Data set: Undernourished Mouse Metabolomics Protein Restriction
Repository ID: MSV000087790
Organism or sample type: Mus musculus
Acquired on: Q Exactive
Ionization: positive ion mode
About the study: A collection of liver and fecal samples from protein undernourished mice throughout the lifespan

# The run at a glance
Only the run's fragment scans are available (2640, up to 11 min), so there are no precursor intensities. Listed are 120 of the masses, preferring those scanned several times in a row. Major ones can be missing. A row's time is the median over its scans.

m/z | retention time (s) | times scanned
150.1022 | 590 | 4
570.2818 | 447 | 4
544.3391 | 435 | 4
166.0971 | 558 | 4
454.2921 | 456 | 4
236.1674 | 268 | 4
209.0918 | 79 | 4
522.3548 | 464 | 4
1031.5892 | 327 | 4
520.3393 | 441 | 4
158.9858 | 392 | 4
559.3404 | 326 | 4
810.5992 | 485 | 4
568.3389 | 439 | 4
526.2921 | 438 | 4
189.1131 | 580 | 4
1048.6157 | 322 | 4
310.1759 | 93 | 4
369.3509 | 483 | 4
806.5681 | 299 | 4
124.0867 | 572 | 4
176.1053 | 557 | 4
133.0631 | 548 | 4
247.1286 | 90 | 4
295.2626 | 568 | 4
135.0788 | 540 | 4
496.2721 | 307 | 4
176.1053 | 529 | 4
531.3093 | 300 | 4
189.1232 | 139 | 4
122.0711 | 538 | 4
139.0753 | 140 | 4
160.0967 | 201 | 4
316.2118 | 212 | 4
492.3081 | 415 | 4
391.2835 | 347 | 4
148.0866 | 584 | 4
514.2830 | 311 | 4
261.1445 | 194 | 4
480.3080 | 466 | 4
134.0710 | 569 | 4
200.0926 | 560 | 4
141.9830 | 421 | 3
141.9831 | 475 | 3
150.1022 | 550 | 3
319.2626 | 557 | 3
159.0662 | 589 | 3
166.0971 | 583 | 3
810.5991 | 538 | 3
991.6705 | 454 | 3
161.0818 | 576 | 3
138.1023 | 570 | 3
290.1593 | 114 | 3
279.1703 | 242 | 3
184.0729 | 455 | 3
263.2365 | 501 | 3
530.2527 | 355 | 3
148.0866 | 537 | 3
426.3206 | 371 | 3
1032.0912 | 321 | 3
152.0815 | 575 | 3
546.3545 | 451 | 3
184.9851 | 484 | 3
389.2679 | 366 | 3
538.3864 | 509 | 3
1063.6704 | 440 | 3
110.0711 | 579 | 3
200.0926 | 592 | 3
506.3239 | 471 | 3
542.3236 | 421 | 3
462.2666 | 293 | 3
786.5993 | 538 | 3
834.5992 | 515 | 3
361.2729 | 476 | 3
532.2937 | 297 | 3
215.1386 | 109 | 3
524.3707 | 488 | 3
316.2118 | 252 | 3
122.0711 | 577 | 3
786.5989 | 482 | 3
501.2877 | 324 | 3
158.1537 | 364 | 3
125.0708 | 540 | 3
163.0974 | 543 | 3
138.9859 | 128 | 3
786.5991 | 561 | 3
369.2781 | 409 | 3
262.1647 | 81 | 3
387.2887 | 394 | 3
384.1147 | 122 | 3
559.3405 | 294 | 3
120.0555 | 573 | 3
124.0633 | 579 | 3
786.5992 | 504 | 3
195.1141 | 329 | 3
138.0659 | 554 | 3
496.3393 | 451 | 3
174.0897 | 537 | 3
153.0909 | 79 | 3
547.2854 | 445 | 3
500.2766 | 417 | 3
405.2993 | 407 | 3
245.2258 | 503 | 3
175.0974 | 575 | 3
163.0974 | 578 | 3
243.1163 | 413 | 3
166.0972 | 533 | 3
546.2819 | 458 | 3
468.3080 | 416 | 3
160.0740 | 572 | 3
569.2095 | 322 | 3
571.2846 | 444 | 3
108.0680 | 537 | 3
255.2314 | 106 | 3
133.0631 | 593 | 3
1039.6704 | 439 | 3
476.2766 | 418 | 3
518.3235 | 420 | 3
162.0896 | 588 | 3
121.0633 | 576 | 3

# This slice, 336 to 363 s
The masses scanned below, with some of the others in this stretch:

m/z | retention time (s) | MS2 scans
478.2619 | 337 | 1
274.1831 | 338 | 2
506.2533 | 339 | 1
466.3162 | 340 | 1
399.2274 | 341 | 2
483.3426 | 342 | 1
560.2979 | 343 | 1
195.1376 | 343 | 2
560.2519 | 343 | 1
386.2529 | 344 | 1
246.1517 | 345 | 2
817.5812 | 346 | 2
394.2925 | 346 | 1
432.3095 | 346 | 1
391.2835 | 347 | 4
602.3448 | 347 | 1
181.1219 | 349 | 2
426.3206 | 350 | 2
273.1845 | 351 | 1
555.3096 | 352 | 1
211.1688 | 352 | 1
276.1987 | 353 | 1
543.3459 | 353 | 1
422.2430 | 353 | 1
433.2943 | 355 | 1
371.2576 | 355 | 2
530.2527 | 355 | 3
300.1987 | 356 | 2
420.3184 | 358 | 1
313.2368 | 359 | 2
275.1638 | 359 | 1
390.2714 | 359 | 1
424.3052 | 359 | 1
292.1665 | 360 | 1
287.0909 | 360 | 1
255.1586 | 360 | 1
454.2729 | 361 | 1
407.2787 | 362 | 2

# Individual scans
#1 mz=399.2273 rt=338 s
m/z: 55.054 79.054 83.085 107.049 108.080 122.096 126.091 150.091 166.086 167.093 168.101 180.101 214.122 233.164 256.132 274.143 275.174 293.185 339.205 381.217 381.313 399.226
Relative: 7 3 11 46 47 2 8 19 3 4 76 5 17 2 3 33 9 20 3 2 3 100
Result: Likely formula C23H30N2O4 ([M+H]+, ion C23H31N2O4+).

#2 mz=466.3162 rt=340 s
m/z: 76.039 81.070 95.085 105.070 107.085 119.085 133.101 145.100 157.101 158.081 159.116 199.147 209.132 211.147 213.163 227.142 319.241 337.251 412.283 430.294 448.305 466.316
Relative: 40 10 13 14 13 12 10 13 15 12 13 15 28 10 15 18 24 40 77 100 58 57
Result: Neutral formula C26H43NO6 ([M+H]+); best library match glycocholic acid, SMILES C1C2C(C(O)CC3CC(O)CCC32C)C2CCC(C(C)CCC(=O)NCC(=O)O)C2(C)C1O.

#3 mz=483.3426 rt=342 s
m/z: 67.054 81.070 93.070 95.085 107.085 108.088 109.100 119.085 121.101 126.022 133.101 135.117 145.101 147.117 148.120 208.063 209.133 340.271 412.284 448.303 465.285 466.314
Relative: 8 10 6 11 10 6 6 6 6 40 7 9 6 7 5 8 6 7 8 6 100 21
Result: Appears at about the same time as scan 2, and together they fit one molecule, C26H43NO6, as [M+H]+ there and [M+NH4]+ here. The ion is then C26H47N2O6+.

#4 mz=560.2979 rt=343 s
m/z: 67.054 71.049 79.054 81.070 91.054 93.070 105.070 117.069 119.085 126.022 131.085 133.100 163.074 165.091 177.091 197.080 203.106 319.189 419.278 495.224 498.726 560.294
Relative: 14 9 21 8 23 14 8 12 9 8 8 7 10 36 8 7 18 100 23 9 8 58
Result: Losses from the precursor: C2H8NO4P to 419.278. Fragments with one fitting formula: 117.069 C9H9+, 93.070 C7H9+, 91.054 C7H7+, 79.054 C6H7+, 67.054 C5H7+. No confident formula. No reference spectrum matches.

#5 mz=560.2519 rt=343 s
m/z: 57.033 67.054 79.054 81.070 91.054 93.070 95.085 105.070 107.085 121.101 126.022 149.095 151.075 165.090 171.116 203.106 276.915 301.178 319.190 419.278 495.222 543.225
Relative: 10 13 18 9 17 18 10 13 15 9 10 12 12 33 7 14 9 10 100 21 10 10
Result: Fragments with one fitting formula: 107.085 C8H11+, 105.070 C8H9+, 93.070 C7H9+, 91.054 C7H7+, 79.054 C6H7+. Ranked ion formulas (unconfirmed): C26H42NO10S+, score 0.49. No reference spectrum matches.

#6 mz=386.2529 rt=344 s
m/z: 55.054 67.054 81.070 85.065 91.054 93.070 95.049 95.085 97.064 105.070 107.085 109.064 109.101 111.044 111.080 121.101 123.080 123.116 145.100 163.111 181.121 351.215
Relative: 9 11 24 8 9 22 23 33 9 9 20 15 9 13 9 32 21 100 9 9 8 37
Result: Likely formula C20H32O6 ([M+NH4]+, ion C20H36NO6+).

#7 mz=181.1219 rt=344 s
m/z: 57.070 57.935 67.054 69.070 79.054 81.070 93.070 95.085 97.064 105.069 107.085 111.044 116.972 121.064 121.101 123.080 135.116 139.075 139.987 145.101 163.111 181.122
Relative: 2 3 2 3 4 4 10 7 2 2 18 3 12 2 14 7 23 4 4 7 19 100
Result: Level 2: Dihydroactinidiolide | C11H16O2 | [M+H]+ | C1(C)(C)CCCC2(C)OC(=O)C=C12

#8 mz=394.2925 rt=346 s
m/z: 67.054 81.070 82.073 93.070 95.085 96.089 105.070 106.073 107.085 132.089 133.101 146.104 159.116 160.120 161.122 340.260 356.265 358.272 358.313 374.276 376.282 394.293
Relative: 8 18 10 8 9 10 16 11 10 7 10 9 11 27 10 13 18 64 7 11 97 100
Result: Losses from the precursor: H2O to 376.282, 2 H2O to 358.272, 3 H2O to 340.260. Fragments with one fitting formula: 159.116 C12H15+, 133.101 C10H13+, 107.085 C8H11+, 105.070 C8H9+, 81.070 C6H9+. Ranked ion formulas (unconfirmed): C21H41NNaO4+, score 0.09. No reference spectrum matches.

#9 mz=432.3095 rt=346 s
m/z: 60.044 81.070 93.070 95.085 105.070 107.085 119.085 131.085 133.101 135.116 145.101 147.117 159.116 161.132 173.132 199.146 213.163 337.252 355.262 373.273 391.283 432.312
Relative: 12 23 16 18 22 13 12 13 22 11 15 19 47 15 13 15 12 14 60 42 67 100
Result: The ion is C26H42NO4+.

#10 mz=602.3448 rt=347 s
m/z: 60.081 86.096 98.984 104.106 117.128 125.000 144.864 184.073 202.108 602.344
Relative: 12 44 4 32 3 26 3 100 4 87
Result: Probably PC 22:4;O, C30H52NO9P, as [M+H]+.

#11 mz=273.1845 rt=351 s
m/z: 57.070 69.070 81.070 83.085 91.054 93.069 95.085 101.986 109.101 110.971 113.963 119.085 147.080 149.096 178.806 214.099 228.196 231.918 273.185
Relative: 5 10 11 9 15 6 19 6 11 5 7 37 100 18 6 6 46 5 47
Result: Fragments: 147.080 C10H11O+, 119.085 C9H11+. The ion is C18H25O2+.

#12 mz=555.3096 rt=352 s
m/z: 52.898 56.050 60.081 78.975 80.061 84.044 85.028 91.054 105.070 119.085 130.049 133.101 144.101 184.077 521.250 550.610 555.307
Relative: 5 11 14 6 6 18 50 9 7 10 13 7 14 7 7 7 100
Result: Fragments with one fitting formula: 144.101 C7H14NO2+, 130.049 C5H8NO3+, 85.028 C4H5O2+, 84.044 C4H6NO+, 60.081 C3H10N+. Ranked ion formulas (unconfirmed): C28H47N2O7S+, score 0.16. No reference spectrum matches.

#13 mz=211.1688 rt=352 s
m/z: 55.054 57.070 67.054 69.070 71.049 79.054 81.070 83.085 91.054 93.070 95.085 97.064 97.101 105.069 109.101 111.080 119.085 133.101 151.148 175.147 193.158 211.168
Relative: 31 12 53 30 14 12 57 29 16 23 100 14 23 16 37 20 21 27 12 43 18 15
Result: Losses from the precursor: H2O to 193.158, 2 H2O to 175.147, C2H4O2 to 151.148. Probably FA 13:1;O, C13H24O3, as [M+H-H2O]+.

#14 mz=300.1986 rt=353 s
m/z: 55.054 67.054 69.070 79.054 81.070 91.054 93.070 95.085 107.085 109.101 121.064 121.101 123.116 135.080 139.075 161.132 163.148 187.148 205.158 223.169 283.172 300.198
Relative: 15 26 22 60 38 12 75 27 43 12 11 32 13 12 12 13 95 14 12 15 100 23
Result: The ion is C16H30NO2S+.

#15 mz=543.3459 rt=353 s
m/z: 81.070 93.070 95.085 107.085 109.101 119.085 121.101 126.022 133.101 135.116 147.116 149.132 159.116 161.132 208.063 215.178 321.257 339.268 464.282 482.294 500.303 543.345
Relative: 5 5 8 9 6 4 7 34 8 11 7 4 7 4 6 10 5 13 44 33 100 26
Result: Peaks explained: 500.303 C26H46NO6S+, 464.282 C26H42NO4S+, 135.116 C10H15+, 126.022 C2H8NO3S+. Likely formula C28H50N2O6S ([M+H]+, ion C28H51N2O6S+).
Ranked candidates for C28H50N2O6S [M+H]+:
CC(CCC(=O)NCCS(=O)(=O)O)C1CCC2C3CCC4CC(NCCO)CCC4(C)C3CC(O)C12C (in silico), p=0.14
CC(CCC(=O)NCCS(=O)(=O)O)C1CCC2C3C(O)CC4CC(NCCO)CCC4(C)C3CCC12C (in silico), p=0.05
CC(CCC(=O)NCCS(=O)(=O)O)C1CCC2C3CCC4CC(O)CCC4(C)C3CC(NCCO)C12C (in silico), p=0.03
none of these, p=0.78

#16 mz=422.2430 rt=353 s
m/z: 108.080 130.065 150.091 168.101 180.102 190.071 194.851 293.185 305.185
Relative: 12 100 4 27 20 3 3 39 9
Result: Assigned ions: 293.185 C16H25N2O3+, 130.065 C9H8N+. Likely formula C25H31N3O3 ([M+H]+, ion C25H32N3O3+).

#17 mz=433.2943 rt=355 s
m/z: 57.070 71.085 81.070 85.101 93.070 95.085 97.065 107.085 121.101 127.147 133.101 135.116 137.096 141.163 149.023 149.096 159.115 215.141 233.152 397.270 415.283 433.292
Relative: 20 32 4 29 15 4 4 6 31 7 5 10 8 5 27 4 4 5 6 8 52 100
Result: Fragments: 415.283 C26H39O4+, 121.101 C9H13+, 71.085 C5H11+. The ion is C26H41O5+.

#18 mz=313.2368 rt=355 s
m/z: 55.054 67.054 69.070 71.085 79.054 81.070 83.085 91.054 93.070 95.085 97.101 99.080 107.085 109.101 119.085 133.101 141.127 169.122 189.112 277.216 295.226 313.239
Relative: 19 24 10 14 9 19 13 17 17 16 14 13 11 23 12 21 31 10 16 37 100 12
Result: Peaks explained: 295.226 C18H31O3+, 277.216 C18H29O2+, 67.054 C5H7+. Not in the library, but it fragments like FA 18:2;O offset by +15.9949 = +O. Formula C18H32O4, [M+H]+. The formula is firmer than the structure.

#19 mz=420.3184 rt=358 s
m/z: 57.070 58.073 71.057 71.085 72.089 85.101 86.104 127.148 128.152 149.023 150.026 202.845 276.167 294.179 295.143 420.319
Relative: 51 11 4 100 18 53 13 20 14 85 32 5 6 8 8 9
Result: Fragments with one fitting formula: 127.148 C9H19+, 85.101 C6H13+, 71.085 C5H11+, 57.070 C4H9+. No confident formula. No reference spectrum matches.

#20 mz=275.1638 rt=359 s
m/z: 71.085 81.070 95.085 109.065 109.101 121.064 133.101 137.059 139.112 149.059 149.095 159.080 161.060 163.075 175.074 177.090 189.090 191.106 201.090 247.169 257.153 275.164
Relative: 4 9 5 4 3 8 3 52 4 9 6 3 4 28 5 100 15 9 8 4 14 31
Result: Assigned ions: 177.090 C11H13O2+, 137.059 C8H9O2+. The ion is C17H23O3+.

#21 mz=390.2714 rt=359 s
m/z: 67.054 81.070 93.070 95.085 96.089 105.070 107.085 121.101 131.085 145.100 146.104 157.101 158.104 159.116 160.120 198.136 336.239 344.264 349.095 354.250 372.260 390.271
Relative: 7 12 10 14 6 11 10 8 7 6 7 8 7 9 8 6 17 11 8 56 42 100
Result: Losses from the precursor: H2O to 372.260, 2 H2O to 354.250, 3 H2O to 336.239. The ion is C24H37O4+. The selected precursor is its M+1 isotope peak.

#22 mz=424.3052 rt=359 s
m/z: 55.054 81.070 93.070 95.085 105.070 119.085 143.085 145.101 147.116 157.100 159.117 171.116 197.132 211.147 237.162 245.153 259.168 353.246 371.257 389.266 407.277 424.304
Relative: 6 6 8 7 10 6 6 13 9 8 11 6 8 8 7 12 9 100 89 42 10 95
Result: Formula C24H38O5, ion [M+NH4]+. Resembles 3-Dehydrocholic acid (CC(CCC(=O)O)C1CCC2C3C(O)CC4CC(=O)CCC4(C)C3CC(O)C12C) but not peak for peak; possibly an isomer.

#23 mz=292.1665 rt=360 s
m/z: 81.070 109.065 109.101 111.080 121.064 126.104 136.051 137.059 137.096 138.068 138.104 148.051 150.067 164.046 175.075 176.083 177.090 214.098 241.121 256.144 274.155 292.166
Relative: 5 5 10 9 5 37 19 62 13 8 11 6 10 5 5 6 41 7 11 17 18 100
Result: Losses from the precursor: H2O to 274.155, 2 H2O to 256.144. Fragments with one fitting formula: 137.096 C9H13O+, 121.064 C8H9O+, 111.080 C7H11O+, 109.101 C8H13+, 109.065 C7H9O+. Ranked ion formulas (unconfirmed): C13H27NO4P+, score 0.11. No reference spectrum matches.

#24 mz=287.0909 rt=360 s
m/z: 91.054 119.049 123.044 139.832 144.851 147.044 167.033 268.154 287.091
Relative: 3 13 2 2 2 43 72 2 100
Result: Marker ions: 91.054 benzyl/tropylium. Level 2: Sakuranetin | C16H14O5 | [M+H]+ | COc1cc(O)c2c(c1)OC(c1ccc(O)cc1)CC2=O The spectrum does not separate it from 7-hydroxy-2-(4-hydroxyphenyl)-5-methoxy-2,3-dihydro-4h-chromen-4-one (COc1cc(O)cc2c1C(=O)CC(c1ccc(O)cc1)O2).

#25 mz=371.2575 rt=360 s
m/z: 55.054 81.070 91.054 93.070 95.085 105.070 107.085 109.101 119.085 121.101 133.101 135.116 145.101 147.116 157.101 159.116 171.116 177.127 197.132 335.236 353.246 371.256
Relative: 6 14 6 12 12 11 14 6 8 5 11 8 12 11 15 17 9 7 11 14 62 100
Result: Elutes with scan 22, and together they fit one molecule, C24H38O5, as [M+NH4]+ there and [M+H-2H2O]+ here. That would make the ion C24H35O3+.

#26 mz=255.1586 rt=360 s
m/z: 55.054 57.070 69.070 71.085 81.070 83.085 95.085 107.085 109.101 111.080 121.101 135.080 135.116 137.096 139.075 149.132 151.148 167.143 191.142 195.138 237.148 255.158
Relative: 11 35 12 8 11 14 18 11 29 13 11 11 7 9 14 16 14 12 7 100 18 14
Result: Fragment formulas: 237.148 C14H21O3+, 195.138 C12H19O2+, 149.132 C11H17+, 109.101 C8H13+, 95.085 C7H11+, 57.070 C4H9+. The ion is C14H23O4+.

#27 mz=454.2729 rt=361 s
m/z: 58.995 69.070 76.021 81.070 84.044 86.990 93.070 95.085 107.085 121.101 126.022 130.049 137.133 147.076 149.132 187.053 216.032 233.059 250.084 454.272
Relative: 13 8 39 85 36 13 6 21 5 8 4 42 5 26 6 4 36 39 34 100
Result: Fragment formulas: 130.049 C5H8NO3+, 81.070 C6H9+. The ion is C23H40N3O4S+.

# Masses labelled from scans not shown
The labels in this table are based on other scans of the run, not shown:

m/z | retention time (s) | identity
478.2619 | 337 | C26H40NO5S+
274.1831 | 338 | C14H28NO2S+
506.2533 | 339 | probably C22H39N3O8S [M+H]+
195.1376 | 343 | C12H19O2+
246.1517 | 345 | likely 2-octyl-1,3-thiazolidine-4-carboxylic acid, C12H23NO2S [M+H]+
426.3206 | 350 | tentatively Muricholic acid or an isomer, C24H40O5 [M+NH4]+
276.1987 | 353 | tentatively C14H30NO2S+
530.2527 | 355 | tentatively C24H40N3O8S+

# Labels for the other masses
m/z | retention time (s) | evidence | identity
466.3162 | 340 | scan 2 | putatively glycocholic acid, C26H43NO6 [M+H]+
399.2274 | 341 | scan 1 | probably C23H30N2O4 [M+H]+
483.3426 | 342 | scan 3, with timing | probably [M+NH4]+ of the molecule that gives 466.3162 (putatively glycocholic acid)
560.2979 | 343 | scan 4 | not assigned
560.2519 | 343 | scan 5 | not assigned
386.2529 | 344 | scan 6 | probably C20H32O6 [M+NH4]+
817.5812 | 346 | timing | probably [2M+H]+ of the molecule that gives 426.3206 (tentatively Muricholic acid or an isomer)
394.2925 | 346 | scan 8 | not assigned
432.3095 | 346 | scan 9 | C26H42NO4+
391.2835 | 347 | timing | probably [M+H-H2O]+ of the molecule that gives 426.3206 (tentatively Muricholic acid or an isomer)
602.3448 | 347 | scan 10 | likely PC 22:4;O, C30H52NO9P [M+H]+
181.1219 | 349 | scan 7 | putatively Dihydroactinidiolide, C11H16O2 [M+H]+
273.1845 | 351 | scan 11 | C18H25O2+
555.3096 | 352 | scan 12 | not assigned
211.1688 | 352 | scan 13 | likely FA 13:1;O, C13H24O3 [M+H-H2O]+
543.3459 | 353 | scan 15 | probably C28H50N2O6S [M+H]+
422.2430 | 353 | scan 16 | probably C25H31N3O3 [M+H]+
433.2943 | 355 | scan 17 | C26H41O5+
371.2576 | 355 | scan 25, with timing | probably [M+H-2H2O]+ of the molecule that gives 424.3052 (tentatively 3-Dehydrocholic acid or an isomer)
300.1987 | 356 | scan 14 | C16H30NO2S+
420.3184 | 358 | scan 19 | not assigned
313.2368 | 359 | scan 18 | probably C18H32O4 [M+H]+
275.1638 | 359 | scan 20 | C17H23O3+
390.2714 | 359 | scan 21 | perhaps an isotope peak of C24H37O4+
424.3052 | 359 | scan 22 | tentatively 3-Dehydrocholic acid or an isomer, C24H38O5 [M+NH4]+
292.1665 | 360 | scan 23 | not assigned
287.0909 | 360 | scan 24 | putatively Sakuranetin or an isomer, C16H14O5 [M+H]+
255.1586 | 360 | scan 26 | C14H23O4+
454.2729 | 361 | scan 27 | C23H40N3O4S+
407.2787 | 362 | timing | probably [M+H]+ of the molecule that gives 424.3052 (tentatively 3-Dehydrocholic acid or an isomer)

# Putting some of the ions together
- At 340 s, 2 masses probably come from one molecule, putatively glycocholic acid (C26H43NO6): 466.3162 [M+H]+ and 483.3426 [M+NH4]+.
- At 350 s, 3 masses probably come from one molecule, tentatively Muricholic acid or an isomer (C24H40O5): 426.3206 [M+NH4]+, 391.2835 [M+H-H2O]+ and 817.5812 [2M+H]+.
- At 359 s, 3 masses probably come from one molecule, tentatively 3-Dehydrocholic acid or an isomer (C24H38O5): 424.3052 [M+NH4]+, 407.2787 [M+H]+ and 371.2576 [M+H-2H2O]+.